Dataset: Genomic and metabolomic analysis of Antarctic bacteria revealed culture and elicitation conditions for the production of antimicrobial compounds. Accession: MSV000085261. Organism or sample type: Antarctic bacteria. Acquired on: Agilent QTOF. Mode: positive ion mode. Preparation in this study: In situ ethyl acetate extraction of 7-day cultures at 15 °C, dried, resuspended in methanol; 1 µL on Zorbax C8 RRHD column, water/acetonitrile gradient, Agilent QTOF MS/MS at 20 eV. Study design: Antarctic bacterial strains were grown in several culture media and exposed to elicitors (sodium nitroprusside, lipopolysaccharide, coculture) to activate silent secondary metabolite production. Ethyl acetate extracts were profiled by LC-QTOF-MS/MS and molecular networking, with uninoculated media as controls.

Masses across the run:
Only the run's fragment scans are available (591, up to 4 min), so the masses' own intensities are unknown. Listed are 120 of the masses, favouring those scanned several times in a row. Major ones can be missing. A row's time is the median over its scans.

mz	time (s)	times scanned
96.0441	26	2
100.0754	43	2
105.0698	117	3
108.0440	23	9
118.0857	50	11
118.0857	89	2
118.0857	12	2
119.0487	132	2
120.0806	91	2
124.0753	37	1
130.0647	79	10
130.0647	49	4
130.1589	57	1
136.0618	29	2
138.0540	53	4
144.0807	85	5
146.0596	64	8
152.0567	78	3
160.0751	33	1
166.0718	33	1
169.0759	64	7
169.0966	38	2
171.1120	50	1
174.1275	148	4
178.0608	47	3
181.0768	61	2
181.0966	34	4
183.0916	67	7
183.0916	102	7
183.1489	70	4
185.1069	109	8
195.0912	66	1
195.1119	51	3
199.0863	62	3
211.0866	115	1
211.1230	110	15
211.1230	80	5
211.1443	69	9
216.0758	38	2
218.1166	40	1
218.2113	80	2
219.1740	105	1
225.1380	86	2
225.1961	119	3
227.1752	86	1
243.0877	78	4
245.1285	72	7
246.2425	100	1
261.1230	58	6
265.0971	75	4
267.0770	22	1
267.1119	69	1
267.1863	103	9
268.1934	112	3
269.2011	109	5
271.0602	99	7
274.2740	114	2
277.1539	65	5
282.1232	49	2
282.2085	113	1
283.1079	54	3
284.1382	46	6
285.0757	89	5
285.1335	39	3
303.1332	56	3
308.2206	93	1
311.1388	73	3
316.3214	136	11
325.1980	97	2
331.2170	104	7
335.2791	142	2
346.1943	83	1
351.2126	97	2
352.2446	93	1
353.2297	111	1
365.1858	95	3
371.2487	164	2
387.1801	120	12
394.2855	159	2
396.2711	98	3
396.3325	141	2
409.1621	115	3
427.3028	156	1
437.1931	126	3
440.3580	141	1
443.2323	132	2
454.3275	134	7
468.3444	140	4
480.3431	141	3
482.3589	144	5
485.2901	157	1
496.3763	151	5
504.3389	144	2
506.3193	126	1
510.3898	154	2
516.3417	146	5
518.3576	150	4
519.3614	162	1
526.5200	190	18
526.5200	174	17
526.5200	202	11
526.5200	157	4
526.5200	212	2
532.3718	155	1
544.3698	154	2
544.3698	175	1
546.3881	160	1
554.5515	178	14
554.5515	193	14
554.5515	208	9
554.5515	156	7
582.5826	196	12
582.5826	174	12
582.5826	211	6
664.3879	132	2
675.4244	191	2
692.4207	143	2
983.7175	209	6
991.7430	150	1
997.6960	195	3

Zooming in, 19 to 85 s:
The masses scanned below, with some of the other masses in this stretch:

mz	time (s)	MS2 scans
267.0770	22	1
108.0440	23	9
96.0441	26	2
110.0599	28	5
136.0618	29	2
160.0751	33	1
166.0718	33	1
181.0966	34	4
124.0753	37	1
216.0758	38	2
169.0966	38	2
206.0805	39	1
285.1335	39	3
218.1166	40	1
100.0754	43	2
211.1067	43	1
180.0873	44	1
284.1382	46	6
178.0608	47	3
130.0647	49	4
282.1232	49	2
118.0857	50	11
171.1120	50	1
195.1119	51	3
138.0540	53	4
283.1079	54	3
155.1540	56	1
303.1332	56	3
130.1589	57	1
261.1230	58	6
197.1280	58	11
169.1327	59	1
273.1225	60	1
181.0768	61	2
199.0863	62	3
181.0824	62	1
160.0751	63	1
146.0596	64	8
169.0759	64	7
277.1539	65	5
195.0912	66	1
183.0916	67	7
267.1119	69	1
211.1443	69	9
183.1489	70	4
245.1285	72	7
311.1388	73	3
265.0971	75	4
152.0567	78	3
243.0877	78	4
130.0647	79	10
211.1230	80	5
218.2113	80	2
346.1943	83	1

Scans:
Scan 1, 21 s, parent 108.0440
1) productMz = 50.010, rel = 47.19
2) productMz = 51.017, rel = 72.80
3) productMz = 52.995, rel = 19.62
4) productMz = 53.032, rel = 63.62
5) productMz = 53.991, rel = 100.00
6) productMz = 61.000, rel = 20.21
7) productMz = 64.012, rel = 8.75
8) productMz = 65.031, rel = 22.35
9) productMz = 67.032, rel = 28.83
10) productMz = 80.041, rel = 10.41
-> Tentative composition C6H6NO+. A better scan would help confirm this. Some main peaks are unassigned, so the spectrum may be mixed.

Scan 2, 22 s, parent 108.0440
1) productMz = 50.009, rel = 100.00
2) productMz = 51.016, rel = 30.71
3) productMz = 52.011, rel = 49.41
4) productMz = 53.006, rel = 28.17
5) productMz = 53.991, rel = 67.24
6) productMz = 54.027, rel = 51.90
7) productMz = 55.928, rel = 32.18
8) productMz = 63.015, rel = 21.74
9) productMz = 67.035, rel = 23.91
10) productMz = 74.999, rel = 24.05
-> Tentative composition C6H6NO+. A better scan would help confirm this. Some main peaks are unassigned, so the spectrum may be mixed.

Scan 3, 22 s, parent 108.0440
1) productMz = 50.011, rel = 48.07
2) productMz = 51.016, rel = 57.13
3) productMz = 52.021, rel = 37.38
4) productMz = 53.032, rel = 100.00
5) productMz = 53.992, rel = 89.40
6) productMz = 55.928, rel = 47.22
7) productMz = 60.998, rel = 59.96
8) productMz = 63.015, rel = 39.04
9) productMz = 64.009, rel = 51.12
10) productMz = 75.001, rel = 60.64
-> Ion formula C6H6NO+; adduct and structure open. A better scan would help confirm this. Some main peaks are unassigned, so the spectrum may be mixed.

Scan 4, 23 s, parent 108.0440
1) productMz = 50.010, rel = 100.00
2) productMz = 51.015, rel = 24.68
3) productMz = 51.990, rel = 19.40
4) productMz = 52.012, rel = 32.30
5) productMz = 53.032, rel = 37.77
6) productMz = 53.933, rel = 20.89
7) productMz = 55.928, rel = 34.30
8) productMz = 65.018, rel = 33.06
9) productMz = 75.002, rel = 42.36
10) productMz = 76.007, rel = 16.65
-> Ion formula C6H6NO+; adduct and structure open. A better scan would help confirm this. Some main peaks are unassigned, so the spectrum may be mixed.

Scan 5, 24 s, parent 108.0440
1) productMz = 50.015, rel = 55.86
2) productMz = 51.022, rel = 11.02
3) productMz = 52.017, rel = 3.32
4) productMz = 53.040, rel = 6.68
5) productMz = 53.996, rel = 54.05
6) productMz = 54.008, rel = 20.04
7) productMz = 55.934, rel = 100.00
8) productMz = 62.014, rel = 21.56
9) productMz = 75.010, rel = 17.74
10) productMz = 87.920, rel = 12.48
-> Ion C6H6NO+, likely [M+H]+ of C6H5NO; structure open.
Peak formulas, by exact mass:
- 51.022: C4H3+ (loss of C2H3NO)
- 53.040: C4H5+ (loss of C2HNO)
- 53.996: C2NO+ (loss of C4H6)

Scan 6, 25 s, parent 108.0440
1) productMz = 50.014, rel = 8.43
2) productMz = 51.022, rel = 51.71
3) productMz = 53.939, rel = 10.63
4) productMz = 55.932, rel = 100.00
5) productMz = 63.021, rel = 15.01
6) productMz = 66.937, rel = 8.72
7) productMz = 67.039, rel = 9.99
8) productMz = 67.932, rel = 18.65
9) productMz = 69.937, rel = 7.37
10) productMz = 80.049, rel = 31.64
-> Ion formula C6H6NO+; adduct and structure open. A better scan would help confirm this. Some main peaks are unassigned, so the spectrum may be mixed.

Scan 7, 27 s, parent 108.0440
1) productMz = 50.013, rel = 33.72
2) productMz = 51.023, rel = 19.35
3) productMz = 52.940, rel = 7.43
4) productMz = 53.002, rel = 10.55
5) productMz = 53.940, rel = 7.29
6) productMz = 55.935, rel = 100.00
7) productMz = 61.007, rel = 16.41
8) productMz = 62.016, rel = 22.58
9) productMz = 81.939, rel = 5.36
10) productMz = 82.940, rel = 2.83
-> Ion formula C6H6NO+; adduct and structure open. A better scan would help confirm this. Some main peaks are unassigned, so the spectrum may be mixed.

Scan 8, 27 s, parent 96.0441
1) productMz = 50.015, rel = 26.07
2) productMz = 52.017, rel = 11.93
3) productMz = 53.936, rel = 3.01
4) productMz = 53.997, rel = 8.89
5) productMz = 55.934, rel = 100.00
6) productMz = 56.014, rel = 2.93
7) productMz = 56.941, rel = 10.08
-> Tentative composition C5H6NO+. Some main peaks are unassigned, so the spectrum may be mixed.

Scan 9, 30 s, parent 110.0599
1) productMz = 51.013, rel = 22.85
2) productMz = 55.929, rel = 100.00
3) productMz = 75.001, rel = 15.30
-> Tentative composition C6H8NO+. Some main peaks are unassigned, so the spectrum may be mixed.

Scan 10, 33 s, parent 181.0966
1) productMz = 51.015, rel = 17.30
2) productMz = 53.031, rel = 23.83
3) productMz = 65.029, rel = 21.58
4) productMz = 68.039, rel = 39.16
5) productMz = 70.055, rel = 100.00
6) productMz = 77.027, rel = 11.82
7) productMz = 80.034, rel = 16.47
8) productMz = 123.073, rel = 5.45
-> Tentative composition C9H13N2O2+. A better scan would help confirm this. Some main peaks are unassigned, so the spectrum may be mixed.

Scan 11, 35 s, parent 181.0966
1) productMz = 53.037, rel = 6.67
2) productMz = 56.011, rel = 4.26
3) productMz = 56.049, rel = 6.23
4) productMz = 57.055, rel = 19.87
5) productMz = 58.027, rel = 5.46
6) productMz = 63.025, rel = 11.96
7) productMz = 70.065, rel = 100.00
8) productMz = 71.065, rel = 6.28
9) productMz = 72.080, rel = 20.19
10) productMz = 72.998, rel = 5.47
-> Tentative composition C9H13N2O2+.
Peak formulas, by exact mass:
- 53.037: C4H5+ (loss of C5H8N2O2)
- 56.011: C2H2NO+ (loss of C7H11NO)
- 56.049: C3H6N+ (loss of C6H7NO2)
- 58.027: C2H4NO+ (loss of C7H9NO)
- 70.065: C4H8N+ (loss of C5H5NO2)
- 72.080: C4H10N+ (loss of C5H3NO2)

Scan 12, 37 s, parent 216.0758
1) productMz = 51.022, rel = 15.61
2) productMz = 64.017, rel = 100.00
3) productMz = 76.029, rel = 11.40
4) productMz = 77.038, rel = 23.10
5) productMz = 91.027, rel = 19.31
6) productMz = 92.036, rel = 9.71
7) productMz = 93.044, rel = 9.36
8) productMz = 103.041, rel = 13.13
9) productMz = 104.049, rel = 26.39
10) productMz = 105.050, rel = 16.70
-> Tentative composition C11H10N3O2+.
Candidates for C11H9N3O2 [M+H]+, with the chance of each:
- O=C1CCN2C(=N1)N=c1ccccc1=C2O (0.11)
- Pirquinozol, O=c1[nH]c2ccccc2c2cc(CO)nn12 (0.05)
- not listed (0.84)
Peak formulas, by exact mass:
- 51.022: C4H3+ (loss of C7H7N3O2)
- 64.017: C4H2N+ (loss of C7H8N2O2)
- 77.038: C6H5+ (loss of C5H5N3O2)
- 93.044: C5H5N2+ (loss of C6H5NO2)
- 104.049: C7H6N+ (loss of C4H4N2O2)

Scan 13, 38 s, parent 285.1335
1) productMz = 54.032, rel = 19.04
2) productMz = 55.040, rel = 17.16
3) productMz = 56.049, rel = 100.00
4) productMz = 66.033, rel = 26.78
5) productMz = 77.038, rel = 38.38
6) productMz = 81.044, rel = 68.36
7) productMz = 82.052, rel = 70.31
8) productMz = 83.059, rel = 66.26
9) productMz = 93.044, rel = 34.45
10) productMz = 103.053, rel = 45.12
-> Formula candidates: C15H17N4O2+ 0.65. Top candidate: [M+H]+ of C15H16N4O2. Under C15H17N4O2+: assigned product ions: 103.053 C8H7+, 93.044 C5H5N2+, 83.059 C4H7N2+, 81.044 C4H5N2+, 77.038 C6H5+, 66.033 C4H4N+, 56.049 C3H6N+, 54.032 C3H4N+.

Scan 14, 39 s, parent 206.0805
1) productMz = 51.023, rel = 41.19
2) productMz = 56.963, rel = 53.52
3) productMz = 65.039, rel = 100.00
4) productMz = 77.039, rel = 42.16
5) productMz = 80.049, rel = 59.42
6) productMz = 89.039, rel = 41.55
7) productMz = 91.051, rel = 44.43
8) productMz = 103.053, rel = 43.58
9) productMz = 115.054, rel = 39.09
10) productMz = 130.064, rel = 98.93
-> Ion C11H12NO3+, likely [M+H]+ of C11H11NO3; structure open.
Peak formulas, by exact mass:
- 51.023: C4H3+ (loss of C7H9NO3)
- 65.039: C5H5+ (loss of C6H7NO3)
- 77.039: C6H5+ (loss of C5H7NO3)
- 80.049: C5H6N+ (loss of C6H6O3)
- 89.039: C7H5+ (loss of C4H7NO3)
- 103.053: C8H7+ (loss of C3H5NO3)
- 115.054: C9H7+ (loss of C2H5NO3)
- 130.064: C9H8N+ (loss of C2H4O3)

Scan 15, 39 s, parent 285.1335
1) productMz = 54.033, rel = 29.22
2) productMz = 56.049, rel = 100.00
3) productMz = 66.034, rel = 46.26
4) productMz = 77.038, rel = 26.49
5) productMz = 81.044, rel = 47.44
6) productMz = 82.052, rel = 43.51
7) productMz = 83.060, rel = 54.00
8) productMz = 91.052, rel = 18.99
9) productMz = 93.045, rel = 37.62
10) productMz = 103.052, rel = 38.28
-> Formula candidates: C15H17N4O2+ 0.64. Top candidate: [M+H]+ of C15H16N4O2. Under C15H17N4O2+: fragment formulas: 103.052 C8H7+, 93.045 C5H5N2+, 91.052 C7H7+, 83.060 C4H7N2+, 81.044 C4H5N2+, 77.038 C6H5+, 66.034 C4H4N+, 56.049 C3H6N+, 54.033 C3H4N+.

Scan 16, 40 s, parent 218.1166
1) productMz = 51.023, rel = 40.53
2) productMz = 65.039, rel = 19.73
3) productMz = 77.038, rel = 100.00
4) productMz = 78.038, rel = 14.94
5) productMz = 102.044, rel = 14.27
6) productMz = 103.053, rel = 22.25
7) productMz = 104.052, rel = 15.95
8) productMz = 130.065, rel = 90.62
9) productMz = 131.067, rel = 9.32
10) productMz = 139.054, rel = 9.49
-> Ion C13H16NO2+, likely [M+H]+ of C13H15NO2; structure open. Class: Indoles and derivatives.
Peak formulas, by exact mass:
- 51.023: C4H3+ (loss of C9H13NO2)
- 65.039: C5H5+ (loss of C8H11NO2)
- 77.038: C6H5+ (loss of C7H11NO2)
- 103.053: C8H7+ (loss of C5H9NO2)
- 130.065: C9H8N+ (loss of C4H8O2)
- 139.054: C11H7+

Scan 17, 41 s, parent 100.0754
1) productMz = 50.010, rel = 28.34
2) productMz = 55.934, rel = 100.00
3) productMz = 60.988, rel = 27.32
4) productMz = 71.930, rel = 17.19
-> Tentative composition C5H10NO+. Some main peaks are unassigned, so the spectrum may be mixed.

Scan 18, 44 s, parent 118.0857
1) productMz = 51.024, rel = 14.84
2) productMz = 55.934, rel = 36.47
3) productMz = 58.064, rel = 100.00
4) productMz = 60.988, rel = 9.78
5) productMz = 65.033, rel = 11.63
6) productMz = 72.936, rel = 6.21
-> Tentative composition C5H12NO2+.
Peak formulas, by exact mass:
- 51.024: C4H3+
- 58.064: C3H8N+ (loss of C2H4O2)

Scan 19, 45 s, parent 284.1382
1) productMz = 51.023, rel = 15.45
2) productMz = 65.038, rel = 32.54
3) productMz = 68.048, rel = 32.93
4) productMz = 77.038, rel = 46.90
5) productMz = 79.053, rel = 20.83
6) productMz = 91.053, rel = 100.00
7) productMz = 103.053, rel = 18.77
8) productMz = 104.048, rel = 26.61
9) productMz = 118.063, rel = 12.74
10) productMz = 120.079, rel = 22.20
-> Ion C16H18N3O2+, likely [M+H]+ of C16H17N3O2; structure open.
Peak formulas, by exact mass:
- 51.023: C4H3+
- 65.038: C5H5+
- 68.048: C4H6N+
- 77.038: C6H5+
- 79.053: C6H7+
- 91.053: C7H7+ (loss of C9H11N3O2)
- 103.053: C8H7+ (loss of C8H11N3O2)
- 104.048: C7H6N+ (loss of C9H12N2O2)
- 118.063: C8H8N+ (loss of C8H10N2O2)
- 120.079: C8H10N+ (loss of C8H8N2O2)

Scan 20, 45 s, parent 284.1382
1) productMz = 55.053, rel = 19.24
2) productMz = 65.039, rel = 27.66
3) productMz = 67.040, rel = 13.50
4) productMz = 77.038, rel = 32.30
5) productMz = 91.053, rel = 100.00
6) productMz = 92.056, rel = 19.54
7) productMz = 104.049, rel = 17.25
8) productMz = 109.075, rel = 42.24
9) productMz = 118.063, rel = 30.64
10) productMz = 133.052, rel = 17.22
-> Ion C16H18N3O2+, likely [M+H]+ of C16H17N3O2; structure open.
Peak formulas, by exact mass:
- 55.053: C4H7+
- 65.039: C5H5+
- 77.038: C6H5+
- 91.053: C7H7+ (loss of C9H11N3O2)
- 104.049: C7H6N+ (loss of C9H12N2O2)
- 109.075: C6H9N2+ (loss of C10H9NO2)

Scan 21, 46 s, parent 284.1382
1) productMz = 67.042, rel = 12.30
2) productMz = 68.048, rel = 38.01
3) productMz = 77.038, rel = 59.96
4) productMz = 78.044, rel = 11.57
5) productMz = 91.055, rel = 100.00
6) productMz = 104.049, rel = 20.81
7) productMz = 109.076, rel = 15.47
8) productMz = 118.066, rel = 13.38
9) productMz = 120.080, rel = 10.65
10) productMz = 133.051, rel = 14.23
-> Ion C16H18N3O2+, likely [M+H]+ of C16H17N3O2; structure open.
Peak formulas, by exact mass:
- 68.048: C4H6N+
- 77.038: C6H5+
- 91.055: C7H7+ (loss of C9H11N3O2)
- 104.049: C7H6N+ (loss of C9H12N2O2)
- 109.076: C6H9N2+ (loss of C10H9NO2)
- 118.066: C8H8N+ (loss of C8H10N2O2)
- 120.080: C8H10N+ (loss of C8H8N2O2)

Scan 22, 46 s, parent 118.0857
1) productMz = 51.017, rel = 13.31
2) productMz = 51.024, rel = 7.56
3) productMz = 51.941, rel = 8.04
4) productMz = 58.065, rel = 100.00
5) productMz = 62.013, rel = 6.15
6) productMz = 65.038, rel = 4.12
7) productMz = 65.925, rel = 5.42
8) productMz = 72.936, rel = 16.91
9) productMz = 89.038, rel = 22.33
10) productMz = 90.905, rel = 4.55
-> Ion formula C5H12NO2+; adduct and structure open. A better scan would help confirm this.
Peak formulas, by exact mass:
- 51.024: C4H3+
- 58.065: C3H8N+ (loss of C2H4O2)
- 65.038: C5H5+ (loss of 2 H2O + NH3)

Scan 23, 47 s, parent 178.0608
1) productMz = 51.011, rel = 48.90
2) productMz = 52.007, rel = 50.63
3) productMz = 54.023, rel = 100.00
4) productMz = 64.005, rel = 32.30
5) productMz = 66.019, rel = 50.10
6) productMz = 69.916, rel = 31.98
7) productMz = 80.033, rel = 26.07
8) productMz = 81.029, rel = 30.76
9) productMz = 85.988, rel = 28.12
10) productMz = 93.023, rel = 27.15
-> Tentative composition C8H8N3O2+. A better scan would help confirm this. Some main peaks are unassigned, so the spectrum may be mixed.

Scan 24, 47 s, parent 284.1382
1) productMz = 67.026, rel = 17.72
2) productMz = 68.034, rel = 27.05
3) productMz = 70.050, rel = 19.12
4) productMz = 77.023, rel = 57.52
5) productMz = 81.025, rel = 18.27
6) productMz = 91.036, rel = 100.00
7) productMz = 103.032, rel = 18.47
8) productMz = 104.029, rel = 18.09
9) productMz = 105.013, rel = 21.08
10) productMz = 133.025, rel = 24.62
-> Ion formula C16H18N3O2+; adduct and structure open. A better scan would help confirm this.

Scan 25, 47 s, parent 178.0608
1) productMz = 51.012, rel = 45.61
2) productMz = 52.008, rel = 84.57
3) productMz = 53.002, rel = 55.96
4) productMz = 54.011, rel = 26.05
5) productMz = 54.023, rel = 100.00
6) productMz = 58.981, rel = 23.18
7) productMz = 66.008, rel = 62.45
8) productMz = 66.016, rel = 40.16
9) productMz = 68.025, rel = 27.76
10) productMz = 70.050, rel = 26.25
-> Tentative composition C8H8N3O2+. A better scan would help confirm this. Some main peaks are unassigned, so the spectrum may be mixed.

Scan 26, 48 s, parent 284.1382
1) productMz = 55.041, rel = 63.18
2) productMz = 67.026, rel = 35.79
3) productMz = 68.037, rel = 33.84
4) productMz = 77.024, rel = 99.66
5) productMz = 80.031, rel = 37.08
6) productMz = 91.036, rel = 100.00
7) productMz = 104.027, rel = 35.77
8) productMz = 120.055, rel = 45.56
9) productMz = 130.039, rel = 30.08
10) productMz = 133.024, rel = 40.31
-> Ion formula C16H18N3O2+; adduct and structure open. A better scan would help confirm this. Some main peaks are unassigned, so the spectrum may be mixed.

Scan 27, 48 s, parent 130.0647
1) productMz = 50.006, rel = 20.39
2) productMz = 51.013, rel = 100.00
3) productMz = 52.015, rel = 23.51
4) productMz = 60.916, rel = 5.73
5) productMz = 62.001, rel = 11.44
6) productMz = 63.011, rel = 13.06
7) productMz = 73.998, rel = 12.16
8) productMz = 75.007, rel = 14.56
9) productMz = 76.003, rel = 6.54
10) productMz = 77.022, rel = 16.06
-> Tentative composition C9H8N+. Some main peaks are unassigned, so the spectrum may be mixed.

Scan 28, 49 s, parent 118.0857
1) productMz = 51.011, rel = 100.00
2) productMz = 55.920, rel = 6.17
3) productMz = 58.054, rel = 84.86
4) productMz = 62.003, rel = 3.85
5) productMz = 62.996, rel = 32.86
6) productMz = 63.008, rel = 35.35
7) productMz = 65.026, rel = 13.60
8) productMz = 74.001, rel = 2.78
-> Ion formula C5H12NO2+; adduct and structure open. Some main peaks are unassigned, so the spectrum may be mixed.

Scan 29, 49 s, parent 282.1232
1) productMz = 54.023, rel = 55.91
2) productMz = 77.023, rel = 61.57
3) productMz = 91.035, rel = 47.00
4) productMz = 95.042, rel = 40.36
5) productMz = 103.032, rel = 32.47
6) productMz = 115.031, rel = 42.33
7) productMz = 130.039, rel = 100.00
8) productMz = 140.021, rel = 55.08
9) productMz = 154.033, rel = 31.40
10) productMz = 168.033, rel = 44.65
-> Tentative composition C16H16N3O2+. A better scan would help confirm this. Some main peaks are unassigned, so the spectrum may be mixed.

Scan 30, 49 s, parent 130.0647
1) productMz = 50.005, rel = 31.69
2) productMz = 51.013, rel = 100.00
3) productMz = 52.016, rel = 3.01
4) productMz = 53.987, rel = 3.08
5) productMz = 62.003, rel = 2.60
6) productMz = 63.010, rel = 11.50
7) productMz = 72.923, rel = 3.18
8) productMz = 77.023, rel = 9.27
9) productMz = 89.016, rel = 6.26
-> Tentative composition C9H8N+. Some main peaks are unassigned, so the spectrum may be mixed.

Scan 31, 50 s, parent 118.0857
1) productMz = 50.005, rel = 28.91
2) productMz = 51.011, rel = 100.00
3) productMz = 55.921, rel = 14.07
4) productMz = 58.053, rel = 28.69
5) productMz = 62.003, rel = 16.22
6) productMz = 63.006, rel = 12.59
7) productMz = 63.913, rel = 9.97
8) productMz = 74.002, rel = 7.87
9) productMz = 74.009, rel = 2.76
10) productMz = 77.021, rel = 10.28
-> Tentative composition C5H12NO2+.

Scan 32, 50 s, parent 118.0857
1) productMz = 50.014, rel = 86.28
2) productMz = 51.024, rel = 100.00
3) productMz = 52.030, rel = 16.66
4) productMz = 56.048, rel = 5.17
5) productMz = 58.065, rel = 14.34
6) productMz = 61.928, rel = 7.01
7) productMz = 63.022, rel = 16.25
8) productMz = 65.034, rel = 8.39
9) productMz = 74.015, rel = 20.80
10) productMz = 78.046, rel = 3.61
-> Tentative composition C5H12NO2+. Class: Carboxylic acids and derivatives.
Peak formulas, by exact mass:
- 51.024: C4H3+
- 56.048: C3H6N+ (loss of C2H6O2)
- 58.065: C3H8N+ (loss of C2H4O2)

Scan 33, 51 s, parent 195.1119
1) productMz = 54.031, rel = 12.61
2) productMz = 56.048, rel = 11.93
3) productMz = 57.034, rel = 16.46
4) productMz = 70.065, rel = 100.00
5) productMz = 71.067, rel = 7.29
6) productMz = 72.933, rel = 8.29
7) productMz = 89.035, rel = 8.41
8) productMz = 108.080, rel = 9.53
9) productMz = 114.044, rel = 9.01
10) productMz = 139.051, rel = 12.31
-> Ion C10H15N2O2+, likely [M+H]+ of C10H14N2O2; structure open.
Candidates for C10H14N2O2 [M+H]+, with the chance of each:
- O=C1C2CCCN2C(=O)C2CCCN12 (0.34)
- not listed (0.66)
Peak formulas, by exact mass:
- 56.048: C3H6N+ (loss of C7H9NO2)
- 57.034: C3H5O+ (loss of C7H10N2O)
- 70.065: C4H8N+ (loss of C6H7NO2)
- 89.035: C2H5N2O2+ (loss of C8H10)
- 108.080: C7H10N+ (loss of C3H5NO2)

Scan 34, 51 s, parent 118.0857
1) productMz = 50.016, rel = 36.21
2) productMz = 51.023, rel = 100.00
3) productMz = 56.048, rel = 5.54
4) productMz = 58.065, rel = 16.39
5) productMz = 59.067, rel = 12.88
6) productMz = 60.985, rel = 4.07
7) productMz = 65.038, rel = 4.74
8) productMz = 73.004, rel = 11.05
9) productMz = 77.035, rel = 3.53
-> Tentative composition C5H12NO2+.
Peak formulas, by exact mass:
- 51.023: C4H3+
- 56.048: C3H6N+ (loss of C2H6O2)
- 58.065: C3H8N+ (loss of C2H4O2)
- 65.038: C5H5+ (loss of 2 H2O + NH3)

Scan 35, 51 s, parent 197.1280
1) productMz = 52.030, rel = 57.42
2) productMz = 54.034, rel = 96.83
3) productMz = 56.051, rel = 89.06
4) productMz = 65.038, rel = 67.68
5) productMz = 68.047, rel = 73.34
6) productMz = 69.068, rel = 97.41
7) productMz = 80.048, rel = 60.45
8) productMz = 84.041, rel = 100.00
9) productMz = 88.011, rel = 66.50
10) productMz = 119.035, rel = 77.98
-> Tentative composition C10H17N2O2+.
Candidates for C10H16N2O2 [M+H]+, with the chance of each:
- Fasoracetam, O=C1CCC(C(=O)N2CCCCC2)N1 (0.29)
- CC1OC(C(C)C)Cc2[nH][nH]c(=O)c21 (0.04)
- not listed (0.67)
Peak formulas, by exact mass:
- 54.034: C3H4N+ (loss of C7H13NO2)
- 56.051: C3H6N+ (loss of C7H11NO2)
- 65.038: C5H5+ (loss of C5H12N2O2)
- 69.068: C5H9+ (loss of C5H8N2O2)

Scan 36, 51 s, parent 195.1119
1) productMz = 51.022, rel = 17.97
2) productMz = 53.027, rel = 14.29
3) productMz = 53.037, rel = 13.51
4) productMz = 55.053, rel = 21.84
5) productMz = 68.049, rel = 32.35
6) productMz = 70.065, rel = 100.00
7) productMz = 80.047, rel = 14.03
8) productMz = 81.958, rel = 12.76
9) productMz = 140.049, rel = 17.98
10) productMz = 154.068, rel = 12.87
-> Tentative composition C10H15N2O2+.
Candidates for C10H14N2O2 [M+H]+, with the chance of each:
- O=C1C2CCCN2C(=O)C2CCCN12 (0.24)
- not listed (0.76)
Peak formulas, by exact mass:
- 51.022: C4H3+ (loss of C6H12N2O2)
- 55.053: C4H7+ (loss of C6H8N2O2)
- 68.049: C4H6N+ (loss of C6H9NO2)
- 70.065: C4H8N+ (loss of C6H7NO2)

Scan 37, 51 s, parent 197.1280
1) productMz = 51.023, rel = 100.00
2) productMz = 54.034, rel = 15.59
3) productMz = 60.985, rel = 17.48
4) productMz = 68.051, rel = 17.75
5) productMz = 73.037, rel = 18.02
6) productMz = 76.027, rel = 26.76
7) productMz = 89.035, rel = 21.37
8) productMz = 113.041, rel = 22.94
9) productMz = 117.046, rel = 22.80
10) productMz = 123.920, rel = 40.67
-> Ion C10H17N2O2+, likely [M+H]+ of C10H16N2O2; structure open. A better scan would help confirm this.
Peak formulas, by exact mass:
- 51.023: C4H3+ (loss of C6H14N2O2)
- 54.034: C3H4N+ (loss of C7H13NO2)
- 68.051: C4H6N+ (loss of C6H11NO2)
- 89.035: C2H5N2O2+ (loss of C8H12)
- 117.046: C7H5N2+

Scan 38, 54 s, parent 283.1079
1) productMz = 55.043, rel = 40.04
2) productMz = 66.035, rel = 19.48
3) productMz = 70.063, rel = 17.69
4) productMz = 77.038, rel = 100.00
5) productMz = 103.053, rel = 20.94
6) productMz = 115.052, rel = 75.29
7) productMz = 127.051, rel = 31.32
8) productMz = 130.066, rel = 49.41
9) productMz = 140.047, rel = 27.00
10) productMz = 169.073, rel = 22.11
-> Tentative composition C16H15N2O3+. A better scan would help confirm this.
Peak formulas, by exact mass:
- 66.035: C4H4N+
- 70.063: C4H8N+
- 77.038: C6H5+
- 103.053: C8H7+ (loss of C8H8N2O3)
- 127.051: C5H7N2O2+ (loss of C11H8O)
- 130.066: C9H8N+ (loss of C7H7NO3)

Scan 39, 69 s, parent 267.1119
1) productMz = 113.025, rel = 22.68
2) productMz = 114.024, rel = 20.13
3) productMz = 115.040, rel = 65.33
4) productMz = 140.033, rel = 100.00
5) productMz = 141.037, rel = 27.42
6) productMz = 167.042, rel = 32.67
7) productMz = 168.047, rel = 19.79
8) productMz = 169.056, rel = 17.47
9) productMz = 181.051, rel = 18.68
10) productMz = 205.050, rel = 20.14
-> Tentatively cyclo(L-Phe-D-Pro), O=C1NC(Cc2ccccc2)C(=O)N2CCCC12 or a related isomer (C14H16N2O2, [M+Na]+). Another ion of the same compound would help confirm this.

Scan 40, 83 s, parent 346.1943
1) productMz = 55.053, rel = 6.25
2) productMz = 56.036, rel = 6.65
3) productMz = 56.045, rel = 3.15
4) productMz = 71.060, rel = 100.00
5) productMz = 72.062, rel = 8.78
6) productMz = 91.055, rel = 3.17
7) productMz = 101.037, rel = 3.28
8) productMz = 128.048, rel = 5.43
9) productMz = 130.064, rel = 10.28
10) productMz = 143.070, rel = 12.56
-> By mass alone: 71.060 C3H7N2+, 55.053 C4H7+.

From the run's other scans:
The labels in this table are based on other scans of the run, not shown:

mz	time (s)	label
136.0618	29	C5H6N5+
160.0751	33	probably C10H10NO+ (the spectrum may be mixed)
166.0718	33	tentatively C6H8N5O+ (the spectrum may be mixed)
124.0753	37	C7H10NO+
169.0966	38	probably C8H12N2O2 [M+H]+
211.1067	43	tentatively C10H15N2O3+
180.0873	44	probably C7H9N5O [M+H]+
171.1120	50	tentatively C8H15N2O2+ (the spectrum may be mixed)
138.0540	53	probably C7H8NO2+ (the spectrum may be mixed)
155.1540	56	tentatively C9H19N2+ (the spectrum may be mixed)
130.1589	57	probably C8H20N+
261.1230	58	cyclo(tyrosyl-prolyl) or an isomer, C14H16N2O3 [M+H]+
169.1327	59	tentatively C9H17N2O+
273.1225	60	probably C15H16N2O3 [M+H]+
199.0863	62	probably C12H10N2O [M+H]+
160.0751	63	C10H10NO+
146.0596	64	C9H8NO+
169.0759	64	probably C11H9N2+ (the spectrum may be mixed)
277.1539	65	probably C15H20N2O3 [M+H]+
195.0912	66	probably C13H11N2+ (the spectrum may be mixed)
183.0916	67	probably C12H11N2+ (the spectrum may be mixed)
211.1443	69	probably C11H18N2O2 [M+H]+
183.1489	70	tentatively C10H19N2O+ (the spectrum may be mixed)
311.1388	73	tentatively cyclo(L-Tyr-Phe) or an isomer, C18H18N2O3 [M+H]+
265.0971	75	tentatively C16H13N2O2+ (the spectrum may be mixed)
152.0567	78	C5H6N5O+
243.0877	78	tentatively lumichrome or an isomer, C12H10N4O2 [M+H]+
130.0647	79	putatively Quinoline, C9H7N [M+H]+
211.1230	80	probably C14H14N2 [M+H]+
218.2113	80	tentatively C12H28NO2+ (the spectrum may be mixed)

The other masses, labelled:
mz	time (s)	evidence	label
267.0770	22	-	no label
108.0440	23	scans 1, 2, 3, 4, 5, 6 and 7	probably C6H5NO [M+H]+
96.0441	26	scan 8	tentatively C5H6NO+ (the spectrum may be mixed)
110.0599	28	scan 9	tentatively C6H8NO+ (the spectrum may be mixed)
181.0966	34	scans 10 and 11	tentatively C9H13N2O2+ (the spectrum may be mixed)
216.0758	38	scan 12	tentatively C11H10N3O2+
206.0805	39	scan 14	probably C11H11NO3 [M+H]+
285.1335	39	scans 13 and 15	no label
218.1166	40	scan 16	probably C13H15NO2 [M+H]+
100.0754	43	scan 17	tentatively C5H10NO+ (the spectrum may be mixed)
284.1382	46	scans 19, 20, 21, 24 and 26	probably C16H17N3O2 [M+H]+
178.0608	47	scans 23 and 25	tentatively C8H8N3O2+ (the spectrum may be mixed)
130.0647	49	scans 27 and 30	tentatively C9H8N+ (the spectrum may be mixed)
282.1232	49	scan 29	tentatively C16H16N3O2+ (the spectrum may be mixed)
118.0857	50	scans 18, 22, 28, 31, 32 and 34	tentatively C5H12NO2+
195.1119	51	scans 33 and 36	probably C10H14N2O2 [M+H]+
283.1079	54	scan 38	tentatively C16H15N2O3+
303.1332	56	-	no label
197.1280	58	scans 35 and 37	probably C10H16N2O2 [M+H]+
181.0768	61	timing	probably [M+H-H2O]+ of the molecule that gives 199.0863 (C12H10N2O)
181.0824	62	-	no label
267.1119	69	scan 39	tentatively cyclo(L-Phe-D-Pro) or an isomer, C14H16N2O2 [M+Na]+
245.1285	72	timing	probably [M+H]+ of the molecule that gives 267.1119 (tentatively cyclo(L-Phe-D-Pro) or an isomer)
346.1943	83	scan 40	no label

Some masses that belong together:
- At 62 s, 2 masses probably come from one molecule, C12H10N2O: 199.0863 [M+H]+ and 181.0768 [M+H-H2O]+.
- At 69 s, 2 masses probably come from one molecule, tentatively cyclo(L-Phe-D-Pro) or an isomer (C14H16N2O2): 267.1119 [M+Na]+ and 245.1285 [M+H]+.